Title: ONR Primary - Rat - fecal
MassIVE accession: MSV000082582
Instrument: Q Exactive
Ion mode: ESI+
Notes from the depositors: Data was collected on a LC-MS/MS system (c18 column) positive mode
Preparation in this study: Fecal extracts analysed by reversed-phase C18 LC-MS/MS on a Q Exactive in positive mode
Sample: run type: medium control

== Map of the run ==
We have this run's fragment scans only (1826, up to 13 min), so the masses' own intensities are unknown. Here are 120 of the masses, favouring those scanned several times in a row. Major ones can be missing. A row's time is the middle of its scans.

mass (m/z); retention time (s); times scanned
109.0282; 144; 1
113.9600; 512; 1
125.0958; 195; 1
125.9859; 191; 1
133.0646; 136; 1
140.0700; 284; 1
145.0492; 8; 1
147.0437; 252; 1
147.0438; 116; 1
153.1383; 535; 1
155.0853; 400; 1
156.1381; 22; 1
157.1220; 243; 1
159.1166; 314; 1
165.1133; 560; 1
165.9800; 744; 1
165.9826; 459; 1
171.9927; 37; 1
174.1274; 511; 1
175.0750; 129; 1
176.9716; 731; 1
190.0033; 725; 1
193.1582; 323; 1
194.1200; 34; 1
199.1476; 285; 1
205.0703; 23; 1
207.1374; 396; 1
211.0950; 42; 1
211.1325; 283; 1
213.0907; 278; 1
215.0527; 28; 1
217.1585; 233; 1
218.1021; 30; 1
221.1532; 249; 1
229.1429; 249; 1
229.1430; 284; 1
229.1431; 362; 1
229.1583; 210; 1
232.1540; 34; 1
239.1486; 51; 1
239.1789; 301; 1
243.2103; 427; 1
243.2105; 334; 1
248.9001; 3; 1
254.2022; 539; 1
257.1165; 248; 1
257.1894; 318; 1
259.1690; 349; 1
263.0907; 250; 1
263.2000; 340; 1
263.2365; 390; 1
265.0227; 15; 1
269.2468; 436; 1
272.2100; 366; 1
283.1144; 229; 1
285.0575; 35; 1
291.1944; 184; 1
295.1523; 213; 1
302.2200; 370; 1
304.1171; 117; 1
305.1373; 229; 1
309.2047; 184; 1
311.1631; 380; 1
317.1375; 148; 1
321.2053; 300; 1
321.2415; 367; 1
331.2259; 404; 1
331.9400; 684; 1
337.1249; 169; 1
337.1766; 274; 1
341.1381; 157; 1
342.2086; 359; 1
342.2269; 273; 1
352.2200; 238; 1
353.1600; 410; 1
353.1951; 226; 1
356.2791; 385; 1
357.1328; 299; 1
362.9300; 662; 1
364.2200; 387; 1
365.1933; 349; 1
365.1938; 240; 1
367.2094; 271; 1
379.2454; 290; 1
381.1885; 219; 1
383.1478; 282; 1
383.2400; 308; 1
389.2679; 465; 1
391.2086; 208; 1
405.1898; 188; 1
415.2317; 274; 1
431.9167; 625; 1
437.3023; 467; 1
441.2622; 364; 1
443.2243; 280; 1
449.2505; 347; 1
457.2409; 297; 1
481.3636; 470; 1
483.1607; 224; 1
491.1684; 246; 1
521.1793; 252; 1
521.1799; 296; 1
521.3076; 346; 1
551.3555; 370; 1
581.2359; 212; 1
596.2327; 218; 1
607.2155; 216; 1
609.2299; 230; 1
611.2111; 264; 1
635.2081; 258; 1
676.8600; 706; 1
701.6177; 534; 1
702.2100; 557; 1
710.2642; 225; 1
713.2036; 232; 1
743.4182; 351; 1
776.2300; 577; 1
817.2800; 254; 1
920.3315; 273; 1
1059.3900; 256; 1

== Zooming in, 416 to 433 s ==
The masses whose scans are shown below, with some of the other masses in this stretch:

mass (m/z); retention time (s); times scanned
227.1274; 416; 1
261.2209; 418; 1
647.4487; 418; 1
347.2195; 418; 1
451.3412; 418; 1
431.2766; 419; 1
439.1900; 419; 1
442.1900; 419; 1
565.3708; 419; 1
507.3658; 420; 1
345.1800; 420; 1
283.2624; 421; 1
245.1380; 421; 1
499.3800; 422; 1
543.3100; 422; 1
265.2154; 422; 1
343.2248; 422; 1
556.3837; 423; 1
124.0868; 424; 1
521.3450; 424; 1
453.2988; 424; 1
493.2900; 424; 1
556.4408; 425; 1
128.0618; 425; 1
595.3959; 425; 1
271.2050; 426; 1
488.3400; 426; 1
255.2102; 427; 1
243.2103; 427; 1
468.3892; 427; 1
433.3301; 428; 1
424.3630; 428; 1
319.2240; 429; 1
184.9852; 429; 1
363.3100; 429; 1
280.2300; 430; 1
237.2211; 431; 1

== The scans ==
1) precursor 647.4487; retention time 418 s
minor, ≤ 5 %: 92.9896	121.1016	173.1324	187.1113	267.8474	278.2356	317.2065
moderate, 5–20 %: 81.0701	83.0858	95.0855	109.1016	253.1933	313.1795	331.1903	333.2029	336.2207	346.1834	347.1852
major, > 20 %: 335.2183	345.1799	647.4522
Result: Fragments with one fitting formula: 109.1016 C8H13+, 95.0855 C7H11+, 83.0858 C6H11+, 81.0701 C6H9+.

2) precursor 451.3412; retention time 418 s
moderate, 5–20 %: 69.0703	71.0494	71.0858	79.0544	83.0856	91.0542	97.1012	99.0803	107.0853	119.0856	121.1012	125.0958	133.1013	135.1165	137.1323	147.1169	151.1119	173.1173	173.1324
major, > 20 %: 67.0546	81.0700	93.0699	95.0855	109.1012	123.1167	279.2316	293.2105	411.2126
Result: Composition C27H47O5+; not identified further. Confidence 0.98.
Fragment ions:
67.0546 = C5H7+
69.0703 = C5H9+
71.0494 = C4H7O+
71.0858 = C5H11+
79.0544 = C6H7+
81.0700 = C6H9+
83.0856 = C6H11+
91.0542 = C7H7+
93.0699 = C7H9+
95.0855 = C7H11+
97.1012 = C7H13+
99.0803 = C6H11O+
107.0853 = C8H11+
109.1012 = C8H13+
119.0856 = C9H11+
121.1012 = C9H13+
123.1167 = C9H15+
125.0958 = C8H13O+
133.1013 = C10H13+
135.1165 = C10H15+
137.1323 = C10H17+
147.1169 = C11H15+
151.1119 = C10H15O+
173.1173 = C9H17O3+
173.1324 = C13H17+
279.2316 = C18H31O2+
293.2105 = C18H29O3+

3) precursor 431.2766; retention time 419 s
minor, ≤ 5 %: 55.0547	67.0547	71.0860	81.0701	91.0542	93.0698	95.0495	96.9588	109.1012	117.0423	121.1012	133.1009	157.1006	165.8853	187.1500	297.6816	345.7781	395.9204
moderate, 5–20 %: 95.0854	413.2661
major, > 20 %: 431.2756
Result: Tentative composition C24H40NaO5+. Confidence 0.65.
Fragment ions:
55.0547 = C4H7+
67.0547 = C5H7+
71.0860 = C5H11+
81.0701 = C6H9+
91.0542 = C7H7+
93.0698 = C7H9+
95.0495 = C6H7O+
95.0854 = C7H11+
109.1012 = C8H13+
121.1012 = C9H13+
133.1009 = C10H13+
157.1006 = C12H13+
413.2661 = C24H38NaO4+
431.2756 = C24H40NaO5+ (precursor)

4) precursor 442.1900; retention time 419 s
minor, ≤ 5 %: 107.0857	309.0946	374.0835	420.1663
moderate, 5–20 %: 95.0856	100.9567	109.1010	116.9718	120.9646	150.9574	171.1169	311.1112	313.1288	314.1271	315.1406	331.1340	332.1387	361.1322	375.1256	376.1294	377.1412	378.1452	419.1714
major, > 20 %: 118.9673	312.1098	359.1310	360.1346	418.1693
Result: Fragments with one fitting formula: 171.1169 C13H15+, 109.1010 C8H13+, 95.0856 C7H11+.

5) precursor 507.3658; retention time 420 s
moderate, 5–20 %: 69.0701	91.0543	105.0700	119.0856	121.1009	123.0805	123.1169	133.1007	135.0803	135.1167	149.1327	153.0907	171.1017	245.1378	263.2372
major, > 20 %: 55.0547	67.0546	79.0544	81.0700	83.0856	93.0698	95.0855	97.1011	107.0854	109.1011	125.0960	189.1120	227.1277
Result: Tentative composition C30H51O6+.
Fragment ions:
55.0547 = C4H7+
67.0546 = C5H7+
69.0701 = C5H9+
79.0544 = C6H7+
81.0700 = C6H9+
83.0856 = C6H11+
91.0543 = C7H7+
93.0698 = C7H9+
95.0855 = C7H11+
97.1011 = C7H13+
105.0700 = C8H9+
107.0854 = C8H11+
109.1011 = C8H13+
119.0856 = C9H11+
121.1009 = C9H13+
123.0805 = C8H11O+
123.1169 = C9H15+
125.0960 = C8H13O+
133.1007 = C10H13+
135.0803 = C9H11O+
135.1167 = C10H15+
149.1327 = C11H17+
153.0907 = C9H13O2+
171.1017 = C9H15O3+
189.1120 = C9H17O4+
227.1277 = C12H19O4+
245.1378 = C12H21O5+
263.2372 = C18H31O+

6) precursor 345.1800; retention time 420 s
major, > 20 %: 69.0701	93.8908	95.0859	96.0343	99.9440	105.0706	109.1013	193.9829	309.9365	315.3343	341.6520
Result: Tentative composition C19H25N2O4+.

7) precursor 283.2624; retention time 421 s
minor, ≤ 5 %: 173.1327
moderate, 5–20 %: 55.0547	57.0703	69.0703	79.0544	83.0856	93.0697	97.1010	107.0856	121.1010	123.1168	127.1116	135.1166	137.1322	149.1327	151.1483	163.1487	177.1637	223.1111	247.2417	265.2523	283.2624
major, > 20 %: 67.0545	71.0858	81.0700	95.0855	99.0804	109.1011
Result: Ion C18H35O2+, likely [M+H]+ of C18H34O2; structure open. Confidence 0.82.
Fragment ions:
55.0547 = C4H7+
57.0703 = C4H9+
67.0545 = C5H7+
69.0703 = C5H9+
71.0858 = C5H11+
79.0544 = C6H7+
81.0700 = C6H9+
83.0856 = C6H11+
93.0697 = C7H9+
95.0855 = C7H11+
97.1010 = C7H13+
99.0804 = C6H11O+
107.0856 = C8H11+
109.1011 = C8H13+
121.1010 = C9H13+
123.1168 = C9H15+
127.1116 = C8H15O+
135.1166 = C10H15+
137.1322 = C10H17+
149.1327 = C11H17+
151.1483 = C11H19+
247.2417 = C18H31+
265.2523 = C18H33O+
283.2624 = C18H35O2+ (precursor)

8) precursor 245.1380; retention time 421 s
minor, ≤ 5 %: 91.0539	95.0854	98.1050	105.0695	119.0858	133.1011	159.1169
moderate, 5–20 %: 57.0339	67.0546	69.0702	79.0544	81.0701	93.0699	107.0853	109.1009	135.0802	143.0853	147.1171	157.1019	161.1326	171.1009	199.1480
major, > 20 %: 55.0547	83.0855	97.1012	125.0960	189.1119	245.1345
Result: Level 3: related to the [M+H]+ ion of Diethyl 2-methyl-3-oxosuccinate, CCOC(=O)C(=O)C(C)C(=O)OCC, with +C3H6 (+42.0470 Da). So [M+H]+ of C12H20O5. Treat the relationship as a lead only.
Fragment ions:
55.0547 = C4H7+
57.0339 = C3H5O+
67.0546 = C5H7+
69.0702 = C5H9+
79.0544 = C6H7+
81.0701 = C6H9+
83.0855 = C6H11+
93.0699 = C7H9+
97.1012 = C7H13+
107.0853 = C8H11+
109.1009 = C8H13+
125.0960 = C8H13O+
135.0802 = C9H11O+
171.1009 = C9H15O3+
189.1119 = C9H17O4+

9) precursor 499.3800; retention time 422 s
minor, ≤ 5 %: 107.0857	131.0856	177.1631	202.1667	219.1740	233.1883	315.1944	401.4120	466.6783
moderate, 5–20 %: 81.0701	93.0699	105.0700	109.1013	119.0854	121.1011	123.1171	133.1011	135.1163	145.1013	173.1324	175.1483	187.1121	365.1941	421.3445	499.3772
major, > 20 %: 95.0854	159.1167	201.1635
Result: Fragments with one fitting formula: 173.1324 C13H17+, 159.1167 C12H15+, 145.1013 C11H13+, 135.1163 C10H15+, 133.1011 C10H13+, 123.1171 C9H15+, 121.1011 C9H13+, 119.0854 C9H11+, 109.1013 C8H13+, 105.0700 C8H9+, 95.0854 C7H11+, 93.0699 C7H9+, 81.0701 C6H9+. Ranked ion formulas (unconfirmed): C29H55O4S+ 0.35.

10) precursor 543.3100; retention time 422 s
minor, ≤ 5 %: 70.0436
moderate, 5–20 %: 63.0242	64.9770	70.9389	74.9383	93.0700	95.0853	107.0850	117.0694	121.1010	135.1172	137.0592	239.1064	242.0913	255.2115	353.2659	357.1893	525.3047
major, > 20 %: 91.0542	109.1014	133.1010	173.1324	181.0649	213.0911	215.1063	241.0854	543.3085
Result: Fragments with one fitting formula: 173.1324 C13H17+, 135.1172 C10H15+, 133.1010 C10H13+, 121.1010 C9H13+, 117.0694 C9H9+, 109.1014 C8H13+, 107.0850 C8H11+, 95.0853 C7H11+, 93.0700 C7H9+, 91.0542 C7H7+. Often a marker: 91.0542 (benzyl or tropylium); isomers are possible. Ranked ion formulas (unconfirmed): C30H48NaO5S+ 0.11.

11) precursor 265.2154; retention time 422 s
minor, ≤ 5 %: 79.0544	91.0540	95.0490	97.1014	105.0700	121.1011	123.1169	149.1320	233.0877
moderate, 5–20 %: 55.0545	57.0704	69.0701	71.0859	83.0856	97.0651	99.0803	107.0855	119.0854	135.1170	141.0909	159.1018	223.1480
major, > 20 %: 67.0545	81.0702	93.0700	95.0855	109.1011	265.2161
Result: Composition C17H29O2+; not identified further. Confidence 1.00. Likely class: Fatty Acyls.
Fragment ions:
55.0545 = C4H7+
57.0704 = C4H9+
67.0545 = C5H7+
69.0701 = C5H9+
71.0859 = C5H11+
81.0702 = C6H9+
83.0856 = C6H11+
91.0540 = C7H7+
93.0700 = C7H9+
95.0855 = C7H11+
97.0651 = C6H9O+
97.1014 = C7H13+
99.0803 = C6H11O+
105.0700 = C8H9+
107.0855 = C8H11+
109.1011 = C8H13+
119.0854 = C9H11+
121.1011 = C9H13+
123.1169 = C9H15+
135.1170 = C10H15+
141.0909 = C8H13O2+
149.1320 = C11H17+
265.2161 = C17H29O2+ (precursor)

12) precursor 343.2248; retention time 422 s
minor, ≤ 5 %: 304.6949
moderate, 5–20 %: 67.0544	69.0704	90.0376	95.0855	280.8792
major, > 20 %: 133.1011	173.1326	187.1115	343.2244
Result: Fragments with one fitting formula: 173.1326 C13H17+, 133.1011 C10H13+, 95.0855 C7H11+, 67.0544 C5H7+. Ranked ion formulas (unconfirmed): C22H31O3+ 0.35.

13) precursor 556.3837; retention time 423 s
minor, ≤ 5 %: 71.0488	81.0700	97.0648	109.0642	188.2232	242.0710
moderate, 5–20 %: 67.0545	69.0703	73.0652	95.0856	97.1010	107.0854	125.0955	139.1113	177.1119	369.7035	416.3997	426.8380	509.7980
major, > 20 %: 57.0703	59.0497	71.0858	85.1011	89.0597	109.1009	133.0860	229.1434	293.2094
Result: Tentative composition C30H54NO8+. A better scan would help confirm this. Confidence 0.72.
Fragment ions:
57.0703 = C4H9+
59.0497 = C3H7O+
67.0545 = C5H7+
69.0703 = C5H9+
71.0488 = C4H7O+
71.0858 = C5H11+
73.0652 = C4H9O+
81.0700 = C6H9+
85.1011 = C6H13+
95.0856 = C7H11+
97.0648 = C6H9O+
97.1010 = C7H13+
107.0854 = C8H11+
109.0642 = C7H9O+
109.1009 = C8H13+
125.0955 = C8H13O+
139.1113 = C9H15O+
229.1434 = C12H21O4+

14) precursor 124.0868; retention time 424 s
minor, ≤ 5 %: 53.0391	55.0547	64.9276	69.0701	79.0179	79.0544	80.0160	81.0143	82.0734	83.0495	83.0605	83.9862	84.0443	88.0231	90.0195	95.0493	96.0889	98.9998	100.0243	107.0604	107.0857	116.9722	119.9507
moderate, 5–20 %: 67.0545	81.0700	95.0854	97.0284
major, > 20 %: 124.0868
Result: Ion C6H10N3+, likely [M+H]+ of C6H9N3; structure open.

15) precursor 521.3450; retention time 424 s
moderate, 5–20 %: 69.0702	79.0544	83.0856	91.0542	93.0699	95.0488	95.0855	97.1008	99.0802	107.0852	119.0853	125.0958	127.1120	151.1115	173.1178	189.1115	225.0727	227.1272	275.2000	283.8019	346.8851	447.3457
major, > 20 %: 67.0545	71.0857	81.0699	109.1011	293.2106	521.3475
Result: Fragments with one fitting formula: 151.1115 C10H15O+, 127.1120 C8H15O+, 125.0958 C8H13O+, 119.0853 C9H11+, 109.1011 C8H13+, 107.0852 C8H11+, 99.0802 C6H11O+, 97.1008 C7H13+, 95.0855 C7H11+, 95.0488 C6H7O+, 93.0699 C7H9+, 91.0542 C7H7+, 83.0856 C6H11+, 81.0699 C6H9+, 79.0544 C6H7+, 71.0857 C5H11+, 69.0702 C5H9+, 67.0545 C5H7+. Ranked ion formulas (unconfirmed): C30H49O7+ 0.40.

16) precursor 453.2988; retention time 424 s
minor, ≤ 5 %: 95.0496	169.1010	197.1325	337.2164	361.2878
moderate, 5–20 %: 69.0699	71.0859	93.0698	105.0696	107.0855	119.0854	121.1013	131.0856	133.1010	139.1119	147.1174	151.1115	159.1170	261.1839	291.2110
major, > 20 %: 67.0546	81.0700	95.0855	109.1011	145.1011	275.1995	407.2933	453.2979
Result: Composition C29H41O4+; not identified further. Confidence 0.98.
Fragment ions:
67.0546 = C5H7+
69.0699 = C5H9+
71.0859 = C5H11+
81.0700 = C6H9+
93.0698 = C7H9+
95.0496 = C6H7O+
95.0855 = C7H11+
105.0696 = C8H9+
107.0855 = C8H11+
109.1011 = C8H13+
119.0854 = C9H11+
121.1013 = C9H13+
131.0856 = C10H11+
133.1010 = C10H13+
139.1119 = C9H15O+
145.1011 = C11H13+
147.1174 = C11H15+
151.1115 = C10H15O+
159.1170 = C12H15+
169.1010 = C13H13+
197.1325 = C15H17+
261.1839 = C17H25O2+
275.1995 = C18H27O2+
291.2110 = C22H27+
337.2164 = C23H29O2+
361.2878 = C27H37+
407.2933 = C28H39O2+
453.2979 = C29H41O4+ (precursor)

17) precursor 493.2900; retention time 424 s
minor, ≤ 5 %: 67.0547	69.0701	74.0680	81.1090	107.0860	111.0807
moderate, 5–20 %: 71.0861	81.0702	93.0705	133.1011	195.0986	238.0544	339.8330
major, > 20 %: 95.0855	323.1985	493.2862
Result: Fragments with one fitting formula: 133.1011 C10H13+, 111.0807 C7H11O+, 107.0860 C8H11+, 95.0855 C7H11+, 81.0702 C6H9+, 71.0861 C5H11+, 69.0701 C5H9+, 67.0547 C5H7+.

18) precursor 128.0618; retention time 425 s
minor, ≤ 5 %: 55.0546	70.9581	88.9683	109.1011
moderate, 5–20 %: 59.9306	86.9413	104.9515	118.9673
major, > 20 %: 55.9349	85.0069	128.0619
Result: Unassigned.

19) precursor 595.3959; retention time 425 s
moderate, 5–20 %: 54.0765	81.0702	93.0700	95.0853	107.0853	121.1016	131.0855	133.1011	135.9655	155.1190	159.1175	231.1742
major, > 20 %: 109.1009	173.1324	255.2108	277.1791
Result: Fragments with one fitting formula: 173.1324 C13H17+, 133.1011 C10H13+, 131.0855 C10H11+, 121.1016 C9H13+, 109.1009 C8H13+, 107.0853 C8H11+, 95.0853 C7H11+, 93.0700 C7H9+, 81.0702 C6H9+. Ranked ion formulas (unconfirmed): C35H56NaO6+ 0.19; C37H55O6+ 0.10.

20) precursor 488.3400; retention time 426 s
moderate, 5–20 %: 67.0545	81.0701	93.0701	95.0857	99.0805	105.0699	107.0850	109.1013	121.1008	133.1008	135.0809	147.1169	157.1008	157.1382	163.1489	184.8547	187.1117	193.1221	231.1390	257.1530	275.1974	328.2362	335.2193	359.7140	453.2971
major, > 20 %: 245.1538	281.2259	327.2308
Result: Fragments with one fitting formula: 157.1008 C12H13+, 147.1169 C11H15+, 135.0809 C9H11O+, 133.1008 C10H13+, 121.1008 C9H13+, 109.1013 C8H13+, 107.0850 C8H11+, 105.0699 C8H9+, 99.0805 C6H11O+, 95.0857 C7H11+, 93.0701 C7H9+, 81.0701 C6H9+, 67.0545 C5H7+.

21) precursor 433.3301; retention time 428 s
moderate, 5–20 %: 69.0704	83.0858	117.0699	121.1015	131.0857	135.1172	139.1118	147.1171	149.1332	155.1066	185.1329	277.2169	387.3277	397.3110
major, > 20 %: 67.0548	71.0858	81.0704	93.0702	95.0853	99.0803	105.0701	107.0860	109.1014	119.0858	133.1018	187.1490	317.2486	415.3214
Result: Composition C27H45O4+; not identified further. Confidence 0.97.
Fragment ions:
67.0548 = C5H7+
69.0704 = C5H9+
71.0858 = C5H11+
81.0704 = C6H9+
83.0858 = C6H11+
93.0702 = C7H9+
95.0853 = C7H11+
99.0803 = C6H11O+
105.0701 = C8H9+
107.0860 = C8H11+
109.1014 = C8H13+
117.0699 = C9H9+
119.0858 = C9H11+
121.1015 = C9H13+
131.0857 = C10H11+
133.1018 = C10H13+
135.1172 = C10H15+
139.1118 = C9H15O+
147.1171 = C11H15+
149.1332 = C11H17+
155.1066 = C9H15O2+
185.1329 = C14H17+
277.2169 = C18H29O2+
397.3110 = C27H41O2+
415.3214 = C27H43O3+

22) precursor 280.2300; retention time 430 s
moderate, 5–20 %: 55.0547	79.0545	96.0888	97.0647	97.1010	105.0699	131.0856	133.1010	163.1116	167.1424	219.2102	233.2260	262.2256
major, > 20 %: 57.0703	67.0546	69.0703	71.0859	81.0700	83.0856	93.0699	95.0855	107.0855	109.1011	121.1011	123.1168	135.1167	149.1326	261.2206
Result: Fragments with one fitting formula: 79.0545 C6H7+, 71.0859 C5H11+, 69.0703 C5H9+, 67.0546 C5H7+, 57.0703 C4H9+, 55.0547 C4H7+.

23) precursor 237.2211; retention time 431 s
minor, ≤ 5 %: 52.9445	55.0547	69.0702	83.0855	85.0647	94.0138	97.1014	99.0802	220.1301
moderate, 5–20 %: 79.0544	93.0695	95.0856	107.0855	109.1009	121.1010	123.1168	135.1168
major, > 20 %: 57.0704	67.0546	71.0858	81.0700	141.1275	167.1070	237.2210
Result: Composition C16H29O+; not identified further. Confidence 1.00.
Fragment ions:
55.0547 = C4H7+
57.0704 = C4H9+
67.0546 = C5H7+
71.0858 = C5H11+
79.0544 = C6H7+
81.0700 = C6H9+
83.0855 = C6H11+
93.0695 = C7H9+
95.0856 = C7H11+
97.1014 = C7H13+
99.0802 = C6H11O+
107.0855 = C8H11+
109.1009 = C8H13+
121.1010 = C9H13+
123.1168 = C9H15+
135.1168 = C10H15+
141.1275 = C9H17O+
237.2210 = C16H29O+ (precursor)

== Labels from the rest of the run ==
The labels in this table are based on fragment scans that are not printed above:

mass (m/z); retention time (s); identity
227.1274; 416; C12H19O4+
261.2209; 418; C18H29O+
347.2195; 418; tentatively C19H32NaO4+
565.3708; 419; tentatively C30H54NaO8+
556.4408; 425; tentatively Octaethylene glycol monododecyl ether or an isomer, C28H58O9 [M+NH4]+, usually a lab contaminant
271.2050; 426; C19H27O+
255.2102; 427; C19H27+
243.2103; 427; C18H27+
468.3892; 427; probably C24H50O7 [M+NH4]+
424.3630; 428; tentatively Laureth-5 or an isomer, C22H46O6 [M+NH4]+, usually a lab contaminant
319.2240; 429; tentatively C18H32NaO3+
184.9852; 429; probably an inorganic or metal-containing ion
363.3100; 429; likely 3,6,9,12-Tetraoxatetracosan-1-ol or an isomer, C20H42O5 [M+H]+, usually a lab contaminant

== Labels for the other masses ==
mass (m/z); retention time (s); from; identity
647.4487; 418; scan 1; unknown
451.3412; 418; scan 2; C27H47O5+
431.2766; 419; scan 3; tentatively C24H40NaO5+
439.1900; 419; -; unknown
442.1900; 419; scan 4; unknown
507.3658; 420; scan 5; tentatively C30H51O6+
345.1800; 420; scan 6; tentatively C19H25N2O4+
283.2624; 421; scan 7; probably C18H34O2 [M+H]+
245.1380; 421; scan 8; probably C12H20O5 [M+H]+
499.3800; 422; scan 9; unknown
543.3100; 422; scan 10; unknown
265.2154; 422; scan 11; C17H29O2+
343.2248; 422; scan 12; unknown
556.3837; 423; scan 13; tentatively C30H54NO8+
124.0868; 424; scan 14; probably C6H9N3 [M+H]+
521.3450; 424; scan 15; unknown
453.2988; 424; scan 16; C29H41O4+
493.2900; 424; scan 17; unknown
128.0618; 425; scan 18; unknown
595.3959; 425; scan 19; unknown
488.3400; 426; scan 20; unknown
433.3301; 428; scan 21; C27H45O4+
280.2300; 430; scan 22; unknown
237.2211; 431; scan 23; C16H29O+